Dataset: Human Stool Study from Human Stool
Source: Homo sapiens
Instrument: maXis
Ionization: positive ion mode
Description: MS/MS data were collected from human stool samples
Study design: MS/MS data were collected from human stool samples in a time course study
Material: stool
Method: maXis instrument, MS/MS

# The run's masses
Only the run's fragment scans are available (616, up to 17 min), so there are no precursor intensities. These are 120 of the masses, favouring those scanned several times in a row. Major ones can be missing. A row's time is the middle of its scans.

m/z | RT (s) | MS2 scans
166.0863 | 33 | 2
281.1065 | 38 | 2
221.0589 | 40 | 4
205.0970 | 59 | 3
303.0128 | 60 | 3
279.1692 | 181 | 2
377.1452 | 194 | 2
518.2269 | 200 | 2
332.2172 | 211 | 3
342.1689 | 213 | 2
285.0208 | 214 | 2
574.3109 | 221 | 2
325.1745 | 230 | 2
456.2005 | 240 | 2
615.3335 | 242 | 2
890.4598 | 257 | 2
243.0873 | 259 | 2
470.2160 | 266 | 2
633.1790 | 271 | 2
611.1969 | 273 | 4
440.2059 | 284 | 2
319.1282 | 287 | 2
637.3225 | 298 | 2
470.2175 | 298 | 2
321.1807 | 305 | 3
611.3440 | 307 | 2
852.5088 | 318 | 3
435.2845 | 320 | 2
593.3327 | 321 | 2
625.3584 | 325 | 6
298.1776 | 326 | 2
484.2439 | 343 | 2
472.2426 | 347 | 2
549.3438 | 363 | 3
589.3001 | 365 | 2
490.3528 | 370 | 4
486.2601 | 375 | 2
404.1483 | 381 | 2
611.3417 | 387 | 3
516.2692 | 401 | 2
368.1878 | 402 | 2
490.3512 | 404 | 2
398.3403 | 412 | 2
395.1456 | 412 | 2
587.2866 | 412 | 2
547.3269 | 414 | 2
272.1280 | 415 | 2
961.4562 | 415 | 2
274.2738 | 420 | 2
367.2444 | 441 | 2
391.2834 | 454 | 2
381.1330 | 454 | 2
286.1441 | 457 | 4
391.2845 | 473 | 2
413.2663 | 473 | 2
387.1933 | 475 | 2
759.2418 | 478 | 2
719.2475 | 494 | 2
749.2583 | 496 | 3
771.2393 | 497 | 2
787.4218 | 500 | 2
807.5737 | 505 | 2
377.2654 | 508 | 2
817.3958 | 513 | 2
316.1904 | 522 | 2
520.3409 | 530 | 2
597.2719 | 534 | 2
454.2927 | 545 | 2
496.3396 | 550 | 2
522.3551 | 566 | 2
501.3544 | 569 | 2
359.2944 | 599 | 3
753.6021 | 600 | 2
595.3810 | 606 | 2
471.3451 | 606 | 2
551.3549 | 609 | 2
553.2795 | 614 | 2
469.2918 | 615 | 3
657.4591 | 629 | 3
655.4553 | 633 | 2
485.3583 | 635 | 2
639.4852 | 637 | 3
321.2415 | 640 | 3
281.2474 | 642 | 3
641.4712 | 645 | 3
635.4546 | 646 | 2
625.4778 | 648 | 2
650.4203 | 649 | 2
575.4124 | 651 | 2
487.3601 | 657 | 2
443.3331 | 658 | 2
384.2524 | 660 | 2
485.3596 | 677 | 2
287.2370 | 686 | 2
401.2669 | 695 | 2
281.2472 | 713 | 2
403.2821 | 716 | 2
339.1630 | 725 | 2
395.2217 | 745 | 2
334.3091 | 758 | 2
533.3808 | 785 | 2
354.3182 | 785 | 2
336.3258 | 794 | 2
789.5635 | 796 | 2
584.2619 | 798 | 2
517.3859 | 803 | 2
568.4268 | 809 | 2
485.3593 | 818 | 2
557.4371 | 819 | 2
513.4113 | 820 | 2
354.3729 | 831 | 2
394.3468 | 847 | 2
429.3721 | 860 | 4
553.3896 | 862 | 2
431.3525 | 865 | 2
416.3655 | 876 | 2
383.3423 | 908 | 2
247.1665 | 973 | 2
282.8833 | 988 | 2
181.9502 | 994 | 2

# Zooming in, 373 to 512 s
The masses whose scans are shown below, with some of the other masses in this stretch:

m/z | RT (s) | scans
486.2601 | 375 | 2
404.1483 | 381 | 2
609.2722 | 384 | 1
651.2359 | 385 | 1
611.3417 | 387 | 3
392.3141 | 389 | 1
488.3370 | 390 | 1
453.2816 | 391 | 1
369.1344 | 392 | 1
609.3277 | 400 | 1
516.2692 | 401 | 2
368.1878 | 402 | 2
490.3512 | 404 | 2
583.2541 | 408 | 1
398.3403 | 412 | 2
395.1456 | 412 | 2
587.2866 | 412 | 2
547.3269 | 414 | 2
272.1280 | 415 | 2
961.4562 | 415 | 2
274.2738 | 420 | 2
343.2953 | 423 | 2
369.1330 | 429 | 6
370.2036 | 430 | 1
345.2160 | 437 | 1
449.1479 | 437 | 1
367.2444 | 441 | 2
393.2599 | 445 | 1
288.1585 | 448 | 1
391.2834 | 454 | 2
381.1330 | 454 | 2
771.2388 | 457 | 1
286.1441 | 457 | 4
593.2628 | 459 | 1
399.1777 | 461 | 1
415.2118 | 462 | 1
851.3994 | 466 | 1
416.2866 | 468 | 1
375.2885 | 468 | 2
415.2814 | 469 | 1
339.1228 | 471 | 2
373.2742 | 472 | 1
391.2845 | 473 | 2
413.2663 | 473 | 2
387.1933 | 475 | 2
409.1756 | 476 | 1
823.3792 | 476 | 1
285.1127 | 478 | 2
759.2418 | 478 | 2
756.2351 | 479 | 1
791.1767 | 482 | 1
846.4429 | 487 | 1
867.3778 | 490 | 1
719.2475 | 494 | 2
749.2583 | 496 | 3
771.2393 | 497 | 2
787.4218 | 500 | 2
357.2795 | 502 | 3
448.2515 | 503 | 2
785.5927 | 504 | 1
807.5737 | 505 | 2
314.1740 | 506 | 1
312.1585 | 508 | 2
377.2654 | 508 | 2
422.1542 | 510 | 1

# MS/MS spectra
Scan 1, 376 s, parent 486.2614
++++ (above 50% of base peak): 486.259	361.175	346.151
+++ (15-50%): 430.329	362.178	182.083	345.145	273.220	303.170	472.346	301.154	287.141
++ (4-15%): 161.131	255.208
Ion C26H36N3O6+, likely [M+H]+ of C26H35N3O6; structure open. A better scan would help confirm this. Estimated probability 0.70.
Assigned peaks:
486.259 C26H36N3O6+ (precursor)
361.175 C19H25N2O5+
303.170 C17H23N2O3+
301.154 C17H21N2O3+
287.141 C16H19N2O3+
182.083 C9H12NO3+
161.131 C12H17+

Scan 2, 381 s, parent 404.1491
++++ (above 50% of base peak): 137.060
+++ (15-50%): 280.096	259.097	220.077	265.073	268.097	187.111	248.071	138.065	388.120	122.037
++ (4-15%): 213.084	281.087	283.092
Ranked ion formulas (unconfirmed): C16H26N3O7S+ 0.10.

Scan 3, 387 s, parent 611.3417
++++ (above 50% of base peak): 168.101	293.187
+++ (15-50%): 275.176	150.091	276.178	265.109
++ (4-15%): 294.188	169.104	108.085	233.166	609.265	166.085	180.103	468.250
Ion C33H47N4O7+, likely [M+H]+ of C33H46N4O7; structure open. Estimated probability 0.81.
Assigned peaks:
275.176 C16H23N2O2+
233.166 C14H21N2O+
180.103 C10H14NO2+
168.101 C9H14NO2+
150.091 C9H12NO+

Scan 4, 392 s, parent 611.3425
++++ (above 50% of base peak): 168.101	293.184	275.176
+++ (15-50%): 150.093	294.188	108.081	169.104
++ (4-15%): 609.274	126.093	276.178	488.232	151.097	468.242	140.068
Ion C33H47N4O7+, likely [M+H]+ of C33H46N4O7; structure open. Estimated probability 0.80. Likely class: Tetrapyrroles and derivatives.
Assigned peaks:
468.242 C27H34NO6+
275.176 C16H23N2O2+
168.101 C9H14NO2+
150.093 C9H12NO+
126.093 C7H12NO+
108.081 C7H10N+

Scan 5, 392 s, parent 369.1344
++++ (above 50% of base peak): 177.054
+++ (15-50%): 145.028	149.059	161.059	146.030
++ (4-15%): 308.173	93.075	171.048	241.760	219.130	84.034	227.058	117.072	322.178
Ion C21H21O6+, likely [M+H]+ of C21H20O6; structure open. Estimated probability 0.79.
Assigned peaks:
227.058 C10H11O6+
177.054 C10H9O3+
161.059 C10H9O2+
149.059 C9H9O2+
145.028 C9H5O2+

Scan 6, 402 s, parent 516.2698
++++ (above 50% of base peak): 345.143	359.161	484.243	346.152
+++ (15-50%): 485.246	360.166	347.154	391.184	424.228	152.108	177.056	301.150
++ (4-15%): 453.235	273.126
Losses from the precursor: CH4O to 484.243.

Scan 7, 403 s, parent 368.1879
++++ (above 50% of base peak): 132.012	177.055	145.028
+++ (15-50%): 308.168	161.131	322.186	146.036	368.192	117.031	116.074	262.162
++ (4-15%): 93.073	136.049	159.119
Ion C19H30NO4S+, likely [M+H]+ of C19H29NO4S; structure open. A better scan would help confirm this. Estimated probability 0.84.
Assigned peaks:
368.192 C19H30NO4S+ (precursor)
322.186 C18H28NO2S+ (loss of CH2O2)
308.168 C17H26NO2S+ (loss of C2H4O2)
177.055 C10H9O3+
159.119 C9H19S+
145.028 C9H5O2+
132.012 C4H6NO2S+

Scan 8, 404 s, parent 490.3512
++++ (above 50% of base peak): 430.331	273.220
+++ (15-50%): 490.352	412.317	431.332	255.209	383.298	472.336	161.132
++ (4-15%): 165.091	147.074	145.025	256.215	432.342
Ion C29H48NO5+, likely [M+H]+ of C29H47NO5; structure open. Estimated probability 0.89. Likely class: Steroids and steroid derivatives.
Assigned peaks:
490.352 C29H48NO5+ (precursor)
430.331 C27H44NO3+ (loss of C2H4O2)
383.298 C26H39O2+
273.220 C19H29O+
255.209 C19H27+
165.091 C10H13O2+
161.132 C12H17+
Ranked candidates for C29H47NO5 [M+H]+:
15% CC(=O)OC1CC(CO)CNC12OC1CC3C4CCC5CC(O)CCC5(C)C4CCC3(C)C1C2C (in silico)
3% CC(=O)OC1CCC2(C)C(CCC3C2CCC2(C)C3CC3OC4(NCC(CO)CC4O)C(C)C32)C1 (in silico)
82% none of these

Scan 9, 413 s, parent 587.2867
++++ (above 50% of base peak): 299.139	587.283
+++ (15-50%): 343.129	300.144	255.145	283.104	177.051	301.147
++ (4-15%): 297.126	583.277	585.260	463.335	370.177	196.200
Best ion formula, uncertain: C33H39N4O6+. A better scan would help confirm this. Estimated probability 0.70.
Assigned peaks:
587.283 C33H39N4O6+ (precursor)
299.139 C17H19N2O3+
283.104 C11H15N4O5+
255.145 C11H19N4O3+
177.051 C5H9N2O5+
Ranked candidates for C33H38N4O6 [M+H]+:
9% CC=C1C(=Cc2[nH]c(C=c3[nH]c(=CC4=NC(=O)C(CC)=C4C)c(C)c3CCC(=O)O)c(CCC(=O)O)c2C)N=C(O)C1C
7% CCC1=C(C)C(C=c2[nH]c(=Cc3[nH]c(C=C4NC(=O)C(C)=C4CC)c(C)c3CCC(=O)O)c(CCC(=O)O)c2C)=NC1=O
84% none of these

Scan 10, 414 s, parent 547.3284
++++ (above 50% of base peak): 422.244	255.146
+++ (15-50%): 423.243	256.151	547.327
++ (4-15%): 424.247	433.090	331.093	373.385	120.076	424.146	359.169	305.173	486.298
Ion C32H43N4O4+, likely [M+H]+ of C32H42N4O4; structure open. A better scan would help confirm this. Estimated probability 0.71.
Assigned peaks:
547.327 C32H43N4O4+ (precursor)
359.169 C18H23N4O4+
331.093 C21H15O4+
255.146 C11H19N4O3+
120.076 C3H10N3O2+

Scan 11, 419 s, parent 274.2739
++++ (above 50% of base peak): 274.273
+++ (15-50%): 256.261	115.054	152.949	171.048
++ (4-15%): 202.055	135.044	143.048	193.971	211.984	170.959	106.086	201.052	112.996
Best ion formula, uncertain: C16H36NO2+. A better scan would help confirm this.

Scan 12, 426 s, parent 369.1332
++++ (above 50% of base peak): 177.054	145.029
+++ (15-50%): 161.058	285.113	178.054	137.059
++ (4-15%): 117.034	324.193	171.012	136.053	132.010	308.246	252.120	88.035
[M+H]+ of C21H20O6; a weak lead is curcumin, COc1cc(C=CC(=O)CC(=O)C=Cc2ccc(O)c(OC)c2)ccc1O or something close to it. Estimated probability 0.56.
Assigned peaks:
285.113 C17H17O4+ (loss of C4H4O2)
177.054 C10H9O3+
161.058 C10H9O2+
145.029 C9H5O2+
137.059 C8H9O2+
117.034 C8H5O+

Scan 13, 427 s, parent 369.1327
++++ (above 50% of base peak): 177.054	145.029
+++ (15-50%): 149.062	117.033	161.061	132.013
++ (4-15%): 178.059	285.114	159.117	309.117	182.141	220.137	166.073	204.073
Ion C21H21O6+, likely [M+H]+ of C21H20O6; structure open. Estimated probability 0.81.
Assigned peaks:
285.114 C17H17O4+ (loss of C4H4O2)
177.054 C10H9O3+
161.061 C10H9O2+
159.117 C12H15+
145.029 C9H5O2+
117.033 C8H5O+

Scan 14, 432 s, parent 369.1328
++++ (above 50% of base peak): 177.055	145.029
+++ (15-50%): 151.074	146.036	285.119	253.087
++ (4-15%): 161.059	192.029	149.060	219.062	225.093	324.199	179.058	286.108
Ion C21H21O6+, likely [M+H]+ of C21H20O6; structure open. Estimated probability 0.80.
Assigned peaks:
253.087 C16H13O3+
225.093 C15H13O2+
177.055 C10H9O3+
161.059 C10H9O2+
151.074 C9H11O2+
149.060 C9H9O2+
145.029 C9H5O2+

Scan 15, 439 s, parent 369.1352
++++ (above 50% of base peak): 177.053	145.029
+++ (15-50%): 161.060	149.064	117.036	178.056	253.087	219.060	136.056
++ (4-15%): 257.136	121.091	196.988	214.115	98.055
[M+H]+ of C21H20O6; a weak lead is curcumin, COc1cc(C=CC(=O)CC(=O)C=Cc2ccc(O)c(OC)c2)ccc1O or something close to it. Estimated probability 0.59.
Assigned peaks:
253.087 C16H13O3+
177.053 C10H9O3+
161.060 C10H9O2+
145.029 C9H5O2+

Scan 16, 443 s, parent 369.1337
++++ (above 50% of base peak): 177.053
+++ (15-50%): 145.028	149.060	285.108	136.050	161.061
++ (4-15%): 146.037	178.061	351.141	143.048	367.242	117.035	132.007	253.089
Ion C21H21O6+, likely [M+H]+ of C21H20O6; structure open. Estimated probability 0.79.
Assigned peaks:
177.053 C10H9O3+
161.061 C10H9O2+
149.060 C9H9O2+
145.028 C9H5O2+
143.048 C10H7O+
Ranked candidates for C21H20O6 [M+H]+:
9% COc1cc(C=CC(=O)CC(=O)C=Cc2cccc(O)c2OC)ccc1O
5% COc1cc(C=CC(=O)CC(=O)C=Cc2ccc(O)c(CO)c2)ccc1O
5% COc1ccc(C=CC(=O)CC(=O)C=Cc2cccc(O)c2OC)cc1O
3% COc1ccc(C=CC(=O)CC(=O)C=Cc2ccc(O)c(OC)c2)cc1O
3% 1,7-bis(3-hydroxy-4-methoxyphenyl)hepta-1,6-diene-3,5-dione, COc1ccc(C=CC(=O)CC(=O)C=Cc2ccc(OC)c(O)c2)cc1O
75% none of these

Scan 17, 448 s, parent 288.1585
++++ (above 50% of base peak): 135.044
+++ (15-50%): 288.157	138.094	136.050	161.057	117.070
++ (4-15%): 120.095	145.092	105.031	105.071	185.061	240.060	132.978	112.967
Ion formula C17H22NO3+; adduct and structure open. Estimated probability 0.98.
Assigned peaks:
288.157 C17H22NO3+ (precursor)
185.061 C12H9O2+
135.044 C8H7O2+
117.070 C9H9+
105.071 C8H9+

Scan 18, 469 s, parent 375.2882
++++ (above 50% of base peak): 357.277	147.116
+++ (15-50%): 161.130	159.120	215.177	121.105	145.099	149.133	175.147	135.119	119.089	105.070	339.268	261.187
Ion formula C24H39O3+; adduct and structure open. Estimated probability 1.00.
Assigned peaks:
357.277 C24H37O2+ (loss of H2O)
339.268 C24H35O+ (loss of 2 H2O)
261.187 C17H25O2+
175.147 C13H19+
149.133 C11H17+
147.116 C11H15+
105.070 C8H9+

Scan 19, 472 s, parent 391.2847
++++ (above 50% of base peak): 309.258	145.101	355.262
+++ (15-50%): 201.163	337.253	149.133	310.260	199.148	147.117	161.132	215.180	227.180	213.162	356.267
Neutral formula C24H38O4 ([M+H]+); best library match 12-Ketolithocholic acid, SMILES CC(CCC(=O)O)C1CCC2C3CCC4CC(O)CCC4(C)C3CC(=O)C12C.
Assigned peaks:
355.262 C24H35O2+ (loss of 2 H2O)
337.253 C24H33O+ (loss of 3 H2O)
309.258 C23H33+
227.180 C17H23+
215.180 C16H23+
213.162 C16H21+
201.163 C15H21+
199.148 C15H19+
161.132 C12H17+
149.133 C11H17+
147.117 C11H15+
145.101 C11H13+

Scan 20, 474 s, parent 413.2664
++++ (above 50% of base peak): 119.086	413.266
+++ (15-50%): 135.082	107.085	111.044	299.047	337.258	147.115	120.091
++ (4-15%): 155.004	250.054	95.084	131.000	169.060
Appears at about the same time as scan 19, and the two masses fit one molecule, C24H38O4, as [M+H]+ there and [M+Na]+ here. That would make the ion C24H38NaO4+.
Assigned peaks:
413.266 C24H38NaO4+ (precursor)
135.082 C9H11O+
119.086 C9H11+
111.044 C6H7O2+

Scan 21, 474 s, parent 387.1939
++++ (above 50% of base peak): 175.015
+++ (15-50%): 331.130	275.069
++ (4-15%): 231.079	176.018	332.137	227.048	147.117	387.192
Best ion formula, uncertain: C19H32O6P+. Estimated probability 0.66.
Assigned peaks:
387.192 C19H32O6P+ (precursor)
331.130 C15H24O6P+ (loss of C4H8)
275.069 C11H16O6P+
231.079 C10H16O4P+
227.048 C10H12O4P+
175.015 C6H8O4P+
147.117 C11H15+
Ranked candidates for C19H31O6P [M+H]+:
18% CC(C)(C)c1ccc(OP2(=O)OCC(CO)(CO)CO2)c(C(C)(C)C)c1 (in silico)
82% none of these

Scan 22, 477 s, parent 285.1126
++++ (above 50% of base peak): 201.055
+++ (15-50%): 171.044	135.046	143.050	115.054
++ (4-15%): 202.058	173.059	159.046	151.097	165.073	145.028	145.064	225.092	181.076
Ion formula C17H17O4+; adduct and structure open. Estimated probability 0.96.
Assigned peaks:
225.092 C15H13O2+ (loss of C2H4O2)
201.055 C12H9O3+ (loss of C5H8O)
173.059 C11H9O2+
171.044 C11H7O2+
159.046 C10H7O2+
145.064 C10H9O+
145.028 C9H5O2+
143.050 C10H7O+
135.046 C8H7O2+
115.054 C9H7+

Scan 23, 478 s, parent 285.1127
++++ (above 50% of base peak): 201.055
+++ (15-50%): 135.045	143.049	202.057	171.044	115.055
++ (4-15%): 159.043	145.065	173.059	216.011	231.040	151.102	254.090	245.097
Best ion formula, uncertain: C17H17O4+. Estimated probability 0.79.
Assigned peaks:
201.055 C12H9O3+ (loss of C5H8O)
173.059 C11H9O2+
171.044 C11H7O2+
159.043 C10H7O2+
145.065 C10H9O+
143.049 C10H7O+
135.045 C8H7O2+
115.055 C9H7+

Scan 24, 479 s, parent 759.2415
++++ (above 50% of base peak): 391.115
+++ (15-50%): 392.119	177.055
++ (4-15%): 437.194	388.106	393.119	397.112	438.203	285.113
Ion formula C42H40NaO12+; adduct and structure open. Estimated probability 0.99. Likely class: Diarylheptanoids.
Assigned peaks:
285.113 C17H17O4+
177.055 C10H9O3+

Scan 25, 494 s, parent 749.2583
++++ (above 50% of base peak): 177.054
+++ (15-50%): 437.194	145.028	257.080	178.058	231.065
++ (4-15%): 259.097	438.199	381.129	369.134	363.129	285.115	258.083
Best ion formula, uncertain: C43H41O12+. Estimated probability 0.53.
Assigned peaks:
369.134 C21H21O6+
363.129 C15H23O10+
285.115 C17H17O4+
259.097 C15H15O4+
257.080 C15H13O4+
231.065 C13H11O4+
177.054 C10H9O3+
145.028 C9H5O2+

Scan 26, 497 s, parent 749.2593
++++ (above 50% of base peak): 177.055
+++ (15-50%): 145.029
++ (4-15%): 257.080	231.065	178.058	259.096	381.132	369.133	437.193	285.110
Best ion formula, uncertain: C43H41O12+. Estimated probability 0.53.
Assigned peaks:
369.133 C21H21O6+
285.110 C17H17O4+
259.096 C15H15O4+
257.080 C15H13O4+
231.065 C13H11O4+
177.055 C10H9O3+
145.029 C9H5O2+

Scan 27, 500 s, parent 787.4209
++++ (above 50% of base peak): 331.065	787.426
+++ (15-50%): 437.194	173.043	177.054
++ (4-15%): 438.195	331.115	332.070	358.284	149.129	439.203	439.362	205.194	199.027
[M+Na]+ of C41H64O13; a weak lead is CC1(C)CCC2(C(=O)O)CCC3(C)C(=CCC4C5(C)CCC(OC6OC(C(=O)O)C(O)C(O)C6OC6OCC(O)C(O)C6O)C(C)(C)C5CCC43C)C2C1 or something close to it. Estimated probability 0.51.
Assigned peaks:
787.426 C41H64NaO13+ (precursor)
439.362 C30H47O2+
437.194 C24H30NaO6+

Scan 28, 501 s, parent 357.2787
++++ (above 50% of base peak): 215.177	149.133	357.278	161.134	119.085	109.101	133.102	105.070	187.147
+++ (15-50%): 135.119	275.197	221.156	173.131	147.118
Ion formula C24H37O2+; adduct and structure open. Estimated probability 1.00.
Assigned peaks:
357.278 C24H37O2+ (precursor)
215.177 C16H23+
187.147 C14H19+
173.131 C13H17+
161.134 C12H17+
149.133 C11H17+
147.118 C11H15+
135.119 C10H15+
133.102 C10H13+
119.085 C9H11+
109.101 C8H13+
105.070 C8H9+

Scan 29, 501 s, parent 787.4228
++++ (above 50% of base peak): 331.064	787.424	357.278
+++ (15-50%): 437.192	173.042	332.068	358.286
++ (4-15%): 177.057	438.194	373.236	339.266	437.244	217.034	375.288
[M+Na]+ of C41H64O13; probably Momordin Ic, CC1(C)CCC2(C(=O)O)CCC3(C)C(=CCC4C5(C)CCC(OC6OC(C(=O)O)C(O)C(OC7OCC(O)C(O)C7O)C6O)C(C)(C)C5CCC43C)C2C1 or a near isomer. Estimated probability 0.84.
Assigned peaks:
787.424 C41H64NaO13+ (precursor)
437.192 C24H30NaO6+
173.042 C5H10NaO5+
Ranked candidates for C41H64O13 [M+Na]+:
43% Momordin Ic, CC1(C)CCC2(C(=O)O)CCC3(C)C(=CCC4C5(C)CCC(OC6OC(C(=O)O)C(O)C(OC7OCC(O)C(O)C7O)C6O)C(C)(C)C5CCC43C)C2C1
19% Narcissiflorine, CC1(C)CCC2(C(=O)O)CCC3(C)C(=CCC4C5(C)CCC(OC6OC(C(=O)O)C(OC7OC(CO)C(O)C7O)C(O)C6O)C(C)(C)C5CCC43C)C2C1
6% C=C(C)C1CCC2(C(=O)O)CCC3(C)C(CCC4C5(C)CCC(OC6OC(C(=O)O)C(O)C(OC7OCC(O)C(O)C7O)C6O)C(C)(C)C5CCC43C)C12
5% CC1(C)CCC2(C(=O)O)CCC3(C)C(=CCC4C5(C)CCC(OC6OC(C(=O)O)C(O)C(O)C6OC6OCC(O)C(O)C6O)C(C)(C)C5CCC43C)C2C1
27% none of these

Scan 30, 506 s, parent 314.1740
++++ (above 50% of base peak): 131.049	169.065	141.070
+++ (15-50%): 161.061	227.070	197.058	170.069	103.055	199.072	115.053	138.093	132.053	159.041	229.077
Ion formula C19H24NO3+; adduct and structure open. Estimated probability 1.00. Likely class: Benzodioxoles.
Assigned peaks:
227.070 C14H11O3+ (loss of C5H13N)
197.058 C13H9O2+
169.065 C12H9O+
161.061 C10H9O2+
141.070 C11H9+
138.093 C8H12NO+
131.049 C9H7O+
115.053 C9H7+
103.055 C8H7+

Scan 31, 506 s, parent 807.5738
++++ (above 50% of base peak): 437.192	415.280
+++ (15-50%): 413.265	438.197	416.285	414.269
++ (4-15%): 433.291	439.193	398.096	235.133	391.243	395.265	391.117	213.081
Best ion formula, uncertain: C48H80NaO8+.

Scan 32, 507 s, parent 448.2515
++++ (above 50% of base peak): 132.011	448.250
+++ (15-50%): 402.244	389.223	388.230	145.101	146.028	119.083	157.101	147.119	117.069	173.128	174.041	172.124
Losses from the precursor: CH2O2 to 402.244, C2H4O2 to 388.230.

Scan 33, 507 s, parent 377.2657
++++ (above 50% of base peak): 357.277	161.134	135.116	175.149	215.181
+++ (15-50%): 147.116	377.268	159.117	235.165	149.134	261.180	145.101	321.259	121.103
Best ion formula, uncertain: C23H37O4+. A better scan would help confirm this. Estimated probability 0.77.
Assigned peaks:
377.268 C23H37O4+ (precursor)
215.181 C16H23+
175.149 C13H19+
161.134 C12H17+
159.117 C12H15+
149.134 C11H17+
147.116 C11H15+
145.101 C11H13+
135.116 C10H15+
121.103 C9H13+

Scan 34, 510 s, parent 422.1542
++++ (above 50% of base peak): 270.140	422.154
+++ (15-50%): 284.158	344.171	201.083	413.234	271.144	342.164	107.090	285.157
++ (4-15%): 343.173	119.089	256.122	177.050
[M+H]+ of C20H24FN3O4S; a weak lead is CC(C)c1nc(N(C)S(C)(=O)=O)nc(-c2ccc(F)cc2)c1C=CC1OCCO1 or something close to it. A better scan would help confirm this. Estimated probability 0.52.
Assigned peaks:
422.154 C20H25FN3O4S+ (precursor)
285.157 C17H21N2O2+
270.140 C16H17FN3+
201.083 C12H10FN2+
177.050 C6H10FN2OS+
119.089 C6H15S+

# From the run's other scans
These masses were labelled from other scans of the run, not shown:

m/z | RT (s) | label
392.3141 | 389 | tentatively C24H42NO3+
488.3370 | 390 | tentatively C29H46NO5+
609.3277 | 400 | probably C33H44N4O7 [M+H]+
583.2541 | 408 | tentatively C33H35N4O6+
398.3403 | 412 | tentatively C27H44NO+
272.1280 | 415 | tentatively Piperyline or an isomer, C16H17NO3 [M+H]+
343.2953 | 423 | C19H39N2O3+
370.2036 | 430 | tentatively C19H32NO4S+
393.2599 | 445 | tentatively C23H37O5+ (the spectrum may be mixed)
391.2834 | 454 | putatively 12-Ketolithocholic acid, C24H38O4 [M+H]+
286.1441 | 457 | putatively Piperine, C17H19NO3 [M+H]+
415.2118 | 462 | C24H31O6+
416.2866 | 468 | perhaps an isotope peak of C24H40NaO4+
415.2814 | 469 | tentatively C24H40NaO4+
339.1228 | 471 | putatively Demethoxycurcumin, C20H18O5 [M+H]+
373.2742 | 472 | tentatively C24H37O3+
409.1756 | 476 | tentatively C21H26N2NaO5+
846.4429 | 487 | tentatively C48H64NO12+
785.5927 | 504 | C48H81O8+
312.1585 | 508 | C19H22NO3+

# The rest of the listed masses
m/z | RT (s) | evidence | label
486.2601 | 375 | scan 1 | probably C26H35N3O6 [M+H]+
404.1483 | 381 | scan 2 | unknown
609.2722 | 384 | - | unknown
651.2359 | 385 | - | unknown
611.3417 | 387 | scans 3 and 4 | probably C33H46N4O7 [M+H]+
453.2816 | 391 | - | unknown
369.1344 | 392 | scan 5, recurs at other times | probably C21H20O6 [M+H]+ (perhaps background, or a peak's tail)
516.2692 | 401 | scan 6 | unknown
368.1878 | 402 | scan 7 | probably C19H29NO4S [M+H]+
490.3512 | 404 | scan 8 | probably C29H47NO5 [M+H]+
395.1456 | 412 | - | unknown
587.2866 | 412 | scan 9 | tentatively C33H39N4O6+
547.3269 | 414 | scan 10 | probably C32H42N4O4 [M+H]+
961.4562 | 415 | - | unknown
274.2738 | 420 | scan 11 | tentatively C16H36NO2+
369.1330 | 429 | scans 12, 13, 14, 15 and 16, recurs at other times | tentatively curcumin or an isomer, C21H20O6 [M+H]+ (perhaps background, or a peak's tail)
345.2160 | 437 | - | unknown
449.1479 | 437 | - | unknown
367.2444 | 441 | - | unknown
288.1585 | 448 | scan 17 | C17H22NO3+
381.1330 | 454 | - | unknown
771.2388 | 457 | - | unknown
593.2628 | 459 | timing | probably [2M+Na]+ of the molecule that gives 286.1441 (putatively Piperine)
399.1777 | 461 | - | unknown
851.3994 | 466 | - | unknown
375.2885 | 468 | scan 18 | C24H39O3+
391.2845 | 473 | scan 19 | putatively 12-Ketolithocholic acid, C24H38O4 [M+H]+
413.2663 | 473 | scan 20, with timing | probably [M+Na]+ of the molecule that gives 391.2845 (putatively 12-Ketolithocholic acid)
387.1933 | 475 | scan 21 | tentatively C19H32O6P+
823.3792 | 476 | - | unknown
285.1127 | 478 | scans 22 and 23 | C17H17O4+
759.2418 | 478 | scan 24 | C42H40NaO12+
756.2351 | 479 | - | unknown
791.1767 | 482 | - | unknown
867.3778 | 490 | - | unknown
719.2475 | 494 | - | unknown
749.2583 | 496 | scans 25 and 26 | tentatively C43H41O12+
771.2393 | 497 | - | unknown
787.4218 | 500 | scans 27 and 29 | likely Momordin Ic or an isomer, C41H64O13 [M+Na]+
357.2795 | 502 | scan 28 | C24H37O2+
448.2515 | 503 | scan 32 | unknown
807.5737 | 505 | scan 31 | tentatively C48H80NaO8+
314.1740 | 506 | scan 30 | C19H24NO3+
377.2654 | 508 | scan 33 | tentatively C23H37O4+
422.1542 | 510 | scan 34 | tentatively CC(C)c1nc(N(C)S(C)(=O)=O)nc(-c2ccc(F)cc2)c1C=CC1OCCO1 or an isomer, C20H24FN3O4S [M+H]+

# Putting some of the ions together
- At 457 s, 2 masses probably come from one molecule, putatively Piperine (C17H19NO3): 286.1441 [M+H]+ and 593.2628 [2M+Na]+.
- At 473 s, 2 masses probably come from one molecule, putatively 12-Ketolithocholic acid (C24H38O4): 391.2845 [M+H]+ and 413.2663 [M+Na]+.